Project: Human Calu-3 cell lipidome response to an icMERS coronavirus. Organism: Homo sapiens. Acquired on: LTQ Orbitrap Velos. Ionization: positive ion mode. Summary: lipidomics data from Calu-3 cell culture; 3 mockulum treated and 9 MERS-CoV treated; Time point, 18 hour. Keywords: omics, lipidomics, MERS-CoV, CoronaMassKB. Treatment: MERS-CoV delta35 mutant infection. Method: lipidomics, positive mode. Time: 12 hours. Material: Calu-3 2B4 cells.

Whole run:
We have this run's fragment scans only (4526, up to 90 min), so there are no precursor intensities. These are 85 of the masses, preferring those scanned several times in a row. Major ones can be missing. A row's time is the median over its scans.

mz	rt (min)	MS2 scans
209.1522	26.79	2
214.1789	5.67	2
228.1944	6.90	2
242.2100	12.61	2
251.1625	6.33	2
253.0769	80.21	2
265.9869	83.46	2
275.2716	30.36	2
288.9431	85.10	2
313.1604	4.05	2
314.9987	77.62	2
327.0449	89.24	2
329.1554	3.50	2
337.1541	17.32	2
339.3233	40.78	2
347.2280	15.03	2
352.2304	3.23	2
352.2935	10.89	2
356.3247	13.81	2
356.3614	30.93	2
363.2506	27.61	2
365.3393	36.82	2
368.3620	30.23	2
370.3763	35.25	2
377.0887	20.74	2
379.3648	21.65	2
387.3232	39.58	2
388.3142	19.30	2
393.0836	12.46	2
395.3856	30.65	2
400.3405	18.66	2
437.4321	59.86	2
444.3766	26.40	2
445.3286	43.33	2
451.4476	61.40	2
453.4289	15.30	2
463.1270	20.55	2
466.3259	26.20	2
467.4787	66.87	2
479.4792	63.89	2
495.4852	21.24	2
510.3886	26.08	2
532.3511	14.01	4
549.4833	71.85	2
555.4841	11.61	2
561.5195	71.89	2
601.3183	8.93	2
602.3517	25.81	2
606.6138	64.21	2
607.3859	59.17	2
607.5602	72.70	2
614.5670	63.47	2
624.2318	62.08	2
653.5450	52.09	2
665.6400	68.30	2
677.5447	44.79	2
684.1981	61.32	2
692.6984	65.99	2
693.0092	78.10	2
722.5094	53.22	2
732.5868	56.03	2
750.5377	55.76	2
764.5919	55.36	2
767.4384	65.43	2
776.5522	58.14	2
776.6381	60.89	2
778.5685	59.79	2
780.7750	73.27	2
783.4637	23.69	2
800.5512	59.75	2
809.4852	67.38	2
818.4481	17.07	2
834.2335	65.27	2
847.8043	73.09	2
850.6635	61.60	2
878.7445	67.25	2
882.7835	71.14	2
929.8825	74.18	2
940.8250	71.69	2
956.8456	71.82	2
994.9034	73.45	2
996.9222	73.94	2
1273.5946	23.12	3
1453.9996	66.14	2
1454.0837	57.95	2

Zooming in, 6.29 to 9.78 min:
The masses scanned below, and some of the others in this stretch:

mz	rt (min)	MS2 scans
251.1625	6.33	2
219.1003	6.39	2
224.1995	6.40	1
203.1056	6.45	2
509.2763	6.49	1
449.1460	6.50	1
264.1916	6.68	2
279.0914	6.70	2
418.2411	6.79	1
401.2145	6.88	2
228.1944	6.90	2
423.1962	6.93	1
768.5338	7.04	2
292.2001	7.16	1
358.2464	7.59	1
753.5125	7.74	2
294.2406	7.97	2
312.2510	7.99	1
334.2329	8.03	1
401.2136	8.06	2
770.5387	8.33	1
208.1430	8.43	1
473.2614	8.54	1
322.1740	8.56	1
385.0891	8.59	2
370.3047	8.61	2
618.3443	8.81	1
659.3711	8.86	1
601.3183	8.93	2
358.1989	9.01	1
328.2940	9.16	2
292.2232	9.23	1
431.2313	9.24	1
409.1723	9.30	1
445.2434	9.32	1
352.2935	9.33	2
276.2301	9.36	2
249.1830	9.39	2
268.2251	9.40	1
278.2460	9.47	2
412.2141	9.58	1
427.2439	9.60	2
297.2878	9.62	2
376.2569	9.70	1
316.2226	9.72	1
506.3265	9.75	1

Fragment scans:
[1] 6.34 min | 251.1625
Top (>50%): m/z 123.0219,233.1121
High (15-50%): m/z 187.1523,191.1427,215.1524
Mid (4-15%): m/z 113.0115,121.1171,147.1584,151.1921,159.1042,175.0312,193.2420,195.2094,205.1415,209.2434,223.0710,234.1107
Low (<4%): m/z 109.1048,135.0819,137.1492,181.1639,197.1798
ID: Best ion formula, uncertain: C15H23O3+. Some main peaks are unassigned, so the spectrum may be mixed.

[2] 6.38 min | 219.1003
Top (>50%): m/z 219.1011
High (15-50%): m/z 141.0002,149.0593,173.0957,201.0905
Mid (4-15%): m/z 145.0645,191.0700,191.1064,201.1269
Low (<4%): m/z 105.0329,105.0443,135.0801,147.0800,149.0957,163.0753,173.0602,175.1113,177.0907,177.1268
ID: Ion formula C13H15O3+; adduct and structure open. Confidence 1.00.
Peak assignments: 135.0801 C9H11O+ (loss of C4H4O2); 145.0645 C10H9O+ (loss of C3H6O2); 147.0800 C10H11O+ (loss of C3H4O2); 149.0593 C9H9O2+ (loss of C4H6O); 163.0753 C10H11O2+ (loss of C3H4O); 173.0957 C12H13O+ (loss of CH2O2); 175.1113 C12H15O+ (loss of CO2); 177.0907 C11H13O2+ (loss of C2H2O); 191.0700 C11H11O3+ (loss of C2H4); 191.1064 C12H15O2+ (loss of CO); 201.0905 C13H13O2+ (loss of H2O); 219.1011 precursor

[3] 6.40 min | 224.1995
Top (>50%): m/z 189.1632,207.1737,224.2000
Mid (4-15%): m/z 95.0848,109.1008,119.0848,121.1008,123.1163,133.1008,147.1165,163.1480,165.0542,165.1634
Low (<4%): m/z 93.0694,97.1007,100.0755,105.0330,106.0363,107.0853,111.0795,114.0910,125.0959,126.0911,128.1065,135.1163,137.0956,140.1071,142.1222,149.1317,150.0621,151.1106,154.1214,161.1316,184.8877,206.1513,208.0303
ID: Ion formula C14H26NO+; adduct and structure open. Confidence 0.99.
Peak assignments: 93.0694 C7H9+; 95.0848 C7H11+; 97.1007 C7H13+; 100.0755 C5H10NO+; 107.0853 C8H11+; 109.1008 C8H13+; 114.0910 C6H12NO+; 119.0848 C9H11+; 121.1008 C9H13+; 123.1163 C9H15+; 125.0959 C8H13O+ (loss of C6H13N); 126.0911 C7H12NO+ (loss of C7H14); 128.1065 C7H14NO+ (loss of C7H12); 137.0956 C9H13O+ (loss of C5H13N); 142.1222 C8H16NO+ (loss of C6H10); 147.1165 C11H15+; 149.1317 C11H17+ (loss of C3H9NO); 161.1316 C12H17+; 163.1480 C12H19+ (loss of C2H7NO); 165.1634 C12H21+ (loss of C2H5NO); 189.1632 C14H21+ (loss of H2O + NH3); 207.1737 C14H23O+ (loss of NH3); 224.2000 precursor

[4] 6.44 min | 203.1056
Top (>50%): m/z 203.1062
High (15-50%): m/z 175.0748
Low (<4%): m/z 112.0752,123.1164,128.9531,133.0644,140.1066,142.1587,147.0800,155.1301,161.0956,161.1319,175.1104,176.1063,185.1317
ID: Best ion formula, uncertain: C13H15O2+. This spectrum alone may not be enough to confirm it. Confidence 0.82.
Peak assignments: 133.0644 C9H9O+ (loss of C4H6O); 147.0800 C10H11O+ (loss of C3H4O); 161.0956 C11H13O+ (loss of C2H2O); 175.0748 C11H11O2+ (loss of C2H4); 175.1104 C12H15O+ (loss of CO); 203.1062 precursor

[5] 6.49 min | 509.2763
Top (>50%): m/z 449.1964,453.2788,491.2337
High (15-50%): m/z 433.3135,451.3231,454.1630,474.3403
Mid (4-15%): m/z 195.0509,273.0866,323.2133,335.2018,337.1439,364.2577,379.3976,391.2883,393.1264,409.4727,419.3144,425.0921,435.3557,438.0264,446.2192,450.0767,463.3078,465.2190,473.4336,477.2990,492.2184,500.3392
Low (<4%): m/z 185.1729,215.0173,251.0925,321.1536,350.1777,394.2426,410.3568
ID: Ion formula C29H43NaO4P+; adduct and structure open. This ion alone may not settle the call.

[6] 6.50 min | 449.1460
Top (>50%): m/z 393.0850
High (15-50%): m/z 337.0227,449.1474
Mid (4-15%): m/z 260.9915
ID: Best ion formula, uncertain: C19H31O8P2+. A better scan would help confirm this. Confidence 0.71.
Candidates for C19H30O8P2 [M+H]+, with the chance of each: CC(C)(C)c1ccc(OP2(=O)OCC3(COP(=O)(O)OC3)CO2)c(C(C)(C)C)c1: 32%; something else: 68%
Peak assignments: 260.9915 C5H11O8P2+; 337.0227 C11H15O8P2+; 393.0850 C15H23O8P2+ (loss of C4H8); 449.1474 precursor

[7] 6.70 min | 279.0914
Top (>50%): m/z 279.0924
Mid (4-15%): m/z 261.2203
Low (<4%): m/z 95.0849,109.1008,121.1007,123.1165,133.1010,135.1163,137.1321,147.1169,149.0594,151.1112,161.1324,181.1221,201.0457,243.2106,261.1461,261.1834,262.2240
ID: Ion formula C18H16OP+; adduct and structure open.

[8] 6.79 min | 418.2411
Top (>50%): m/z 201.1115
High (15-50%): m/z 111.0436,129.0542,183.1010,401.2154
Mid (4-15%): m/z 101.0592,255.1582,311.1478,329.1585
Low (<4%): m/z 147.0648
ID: [M+NH4]+ of C20H32O8. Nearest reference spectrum (AA-BD)2 cylic, O=C1CCCCC(=O)OCCCCOC(=O)CCCCC(=O)OCCCCO1; the fit is partial, so an isomer is as likely.
Peak assignments: 101.0592 C5H9O2+; 111.0436 C6H7O2+; 129.0542 C6H9O3+; 147.0648 C6H11O4+; 183.1010 C10H15O3+; 201.1115 C10H17O4+; 255.1582 C14H23O4+; 401.2154 C20H33O8+ (loss of NH3)

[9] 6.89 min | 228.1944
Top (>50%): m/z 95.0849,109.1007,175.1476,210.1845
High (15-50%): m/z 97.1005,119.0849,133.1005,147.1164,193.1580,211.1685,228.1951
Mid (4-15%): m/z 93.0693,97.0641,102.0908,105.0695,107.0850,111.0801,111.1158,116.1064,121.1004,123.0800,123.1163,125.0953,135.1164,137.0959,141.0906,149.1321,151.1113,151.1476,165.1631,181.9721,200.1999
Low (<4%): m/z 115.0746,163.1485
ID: Ion formula C13H26NO2+; adduct and structure open. Confidence 1.00.
Peak assignments: 93.0693 C7H9+; 95.0849 C7H11+; 97.0641 C6H9O+; 97.1005 C7H13+; 102.0908 C5H12NO+; 105.0695 C8H9+; 107.0850 C8H11+; 109.1007 C8H13+; 111.0801 C7H11O+; 111.1158 C8H15+; 116.1064 C6H14NO+; 119.0849 C9H11+; 121.1004 C9H13+; 123.0800 C8H11O+; 123.1163 C9H15+; 125.0953 C8H13O+; 133.1005 C10H13+; 135.1164 C10H15+; 141.0906 C8H13O2+ (loss of C5H13N); 147.1164 C11H15+; 149.1321 C11H17+; 151.1113 C10H15O+; 151.1476 C11H19+ (loss of C2H7NO2); 165.1631 C12H21+ (loss of CH5NO2); 175.1476 C13H19+ (loss of 2 H2O + NH3); 193.1580 C13H21O+ (loss of H2O + NH3); 200.1999 C12H26NO+ (loss of CO); 210.1845 C13H24NO+ (loss of H2O); 211.1685 C13H23O2+ (loss of NH3); 228.1951 precursor

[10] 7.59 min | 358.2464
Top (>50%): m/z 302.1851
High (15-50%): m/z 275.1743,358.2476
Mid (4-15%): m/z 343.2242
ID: Likely formula C21H31N3O2 ([M+H]+, ion C21H32N3O2+). Confidence 0.97.
Peak assignments: 275.1743 C16H23N2O2+ (loss of C5H9N); 302.1851 C17H24N3O2+ (loss of C4H8); 358.2476 precursor

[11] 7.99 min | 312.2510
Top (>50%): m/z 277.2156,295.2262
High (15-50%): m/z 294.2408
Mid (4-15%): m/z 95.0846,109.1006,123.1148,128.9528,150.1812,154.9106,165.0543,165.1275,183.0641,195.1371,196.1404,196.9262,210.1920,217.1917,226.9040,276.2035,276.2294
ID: Ion formula C18H34NO3+; adduct and structure open. Confidence 1.00.
Peak assignments: 95.0846 C7H11+; 109.1006 C8H13+; 165.1275 C11H17O+; 195.1371 C12H19O2+; 277.2156 C18H29O2+ (loss of H2O + NH3); 294.2408 C18H32NO2+ (loss of H2O); 295.2262 C18H31O3+ (loss of NH3)

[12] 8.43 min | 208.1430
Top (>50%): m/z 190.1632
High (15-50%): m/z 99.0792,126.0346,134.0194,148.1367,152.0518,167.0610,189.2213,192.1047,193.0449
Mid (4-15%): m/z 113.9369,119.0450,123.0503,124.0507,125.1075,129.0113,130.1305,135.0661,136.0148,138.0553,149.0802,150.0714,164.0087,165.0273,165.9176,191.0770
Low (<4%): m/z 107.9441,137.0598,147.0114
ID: Ion formula C11H18N3O+; adduct and structure open. A better scan would help confirm this. Some main peaks are unassigned, so the spectrum may be mixed.

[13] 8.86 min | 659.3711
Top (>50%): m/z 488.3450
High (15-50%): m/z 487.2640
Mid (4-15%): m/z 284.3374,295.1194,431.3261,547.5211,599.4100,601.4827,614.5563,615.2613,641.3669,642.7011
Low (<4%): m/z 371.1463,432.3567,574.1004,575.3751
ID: Ion formula C32H55N2O12+; adduct and structure open. This ion alone may not settle the call. Confidence 0.92.
Peak assignments: 431.3261 C26H43N2O3+; 487.2640 C23H39N2O9+

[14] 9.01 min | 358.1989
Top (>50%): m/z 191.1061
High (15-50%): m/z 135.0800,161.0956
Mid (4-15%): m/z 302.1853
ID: Ion formula C21H28NO4+; adduct and structure open. Confidence 1.00. Likely class: Benzene and substituted derivatives.
Peak assignments: 135.0800 C9H11O+; 161.0956 C11H13O+; 191.1061 C12H15O2+

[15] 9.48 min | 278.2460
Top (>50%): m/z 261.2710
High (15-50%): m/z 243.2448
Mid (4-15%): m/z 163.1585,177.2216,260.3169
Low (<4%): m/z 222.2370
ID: Ion formula C18H32NO+; adduct and structure open. A better scan would help confirm this. Some main peaks are unassigned, so the spectrum may be mixed.

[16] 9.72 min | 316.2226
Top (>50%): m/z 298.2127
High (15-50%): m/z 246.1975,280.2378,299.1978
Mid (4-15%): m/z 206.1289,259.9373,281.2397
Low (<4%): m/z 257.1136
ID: Ion formula C18H31NNaO2+; adduct and structure open. This ion alone may not settle the call. Confidence 0.98.
Peak assignments: 246.1975 C17H26O+•; 298.2127 C18H29NNaO+ (loss of H2O); 299.1978 C18H28NaO2+ (loss of NH3)

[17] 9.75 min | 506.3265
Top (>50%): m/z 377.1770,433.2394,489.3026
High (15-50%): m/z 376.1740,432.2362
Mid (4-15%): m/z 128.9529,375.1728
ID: Neutral losses: NH3 to 489.3026. Tentative formulas, best first: C29H48NO4S+ 0.53. If C29H48NO4S+: fragment formulas: 489.3026 C29H45O4S+, 433.2394 C25H37O4S+, 377.1770 C21H29O4S+. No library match.

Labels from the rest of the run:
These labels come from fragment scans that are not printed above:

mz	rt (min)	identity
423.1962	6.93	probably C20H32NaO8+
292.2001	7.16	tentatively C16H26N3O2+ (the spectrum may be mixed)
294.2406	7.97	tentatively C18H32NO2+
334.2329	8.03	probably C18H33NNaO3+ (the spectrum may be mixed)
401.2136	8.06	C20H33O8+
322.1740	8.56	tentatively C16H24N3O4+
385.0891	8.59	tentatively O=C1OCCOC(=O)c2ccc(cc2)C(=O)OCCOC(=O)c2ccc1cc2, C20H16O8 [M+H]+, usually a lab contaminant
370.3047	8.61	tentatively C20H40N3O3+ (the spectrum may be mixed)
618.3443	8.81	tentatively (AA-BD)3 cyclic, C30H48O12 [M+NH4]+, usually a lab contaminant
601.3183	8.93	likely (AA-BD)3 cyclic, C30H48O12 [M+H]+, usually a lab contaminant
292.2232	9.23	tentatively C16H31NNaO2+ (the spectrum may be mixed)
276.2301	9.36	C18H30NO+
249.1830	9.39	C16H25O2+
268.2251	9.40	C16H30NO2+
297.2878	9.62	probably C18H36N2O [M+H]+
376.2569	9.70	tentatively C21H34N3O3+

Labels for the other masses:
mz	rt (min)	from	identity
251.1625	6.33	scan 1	tentatively C15H23O3+ (the spectrum may be mixed)
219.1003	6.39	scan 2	C13H15O3+
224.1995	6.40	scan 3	C14H26NO+
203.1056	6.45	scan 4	tentatively C13H15O2+
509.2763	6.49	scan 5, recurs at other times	probably C29H43NaO4P+ (perhaps background, or a peak's tail)
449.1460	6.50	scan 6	tentatively C19H31O8P2+
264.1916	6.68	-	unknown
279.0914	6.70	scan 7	probably C18H16OP+
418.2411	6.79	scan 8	tentatively (AA-BD)2 cylic or an isomer, C20H32O8 [M+NH4]+, usually a lab contaminant
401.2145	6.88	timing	probably [M+H]+ of the molecule that gives 418.2411 (tentatively (AA-BD)2 cylic or an isomer), usually a lab contaminant
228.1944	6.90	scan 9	C13H26NO2+
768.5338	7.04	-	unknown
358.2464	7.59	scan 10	probably C21H31N3O2 [M+H]+
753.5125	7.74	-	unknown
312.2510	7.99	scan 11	C18H34NO3+
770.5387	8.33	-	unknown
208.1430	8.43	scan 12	probably C11H18N3O+ (the spectrum may be mixed)
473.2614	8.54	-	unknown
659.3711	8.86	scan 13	probably C32H55N2O12+
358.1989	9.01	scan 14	C21H28NO4+
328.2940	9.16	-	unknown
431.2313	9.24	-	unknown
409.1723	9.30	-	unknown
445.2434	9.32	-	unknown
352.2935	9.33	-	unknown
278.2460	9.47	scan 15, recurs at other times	probably C18H32NO+ (the spectrum may be mixed) (perhaps background, or a peak's tail)
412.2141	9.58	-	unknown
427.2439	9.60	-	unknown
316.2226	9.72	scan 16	probably C18H31NNaO2+
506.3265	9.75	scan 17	unknown

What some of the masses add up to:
- At 6.79 min, 2 masses probably come from one molecule, tentatively (AA-BD)2 cylic or an isomer (C20H32O8), usually a lab contaminant: 418.2411 [M+NH4]+ and 401.2145 [M+H]+.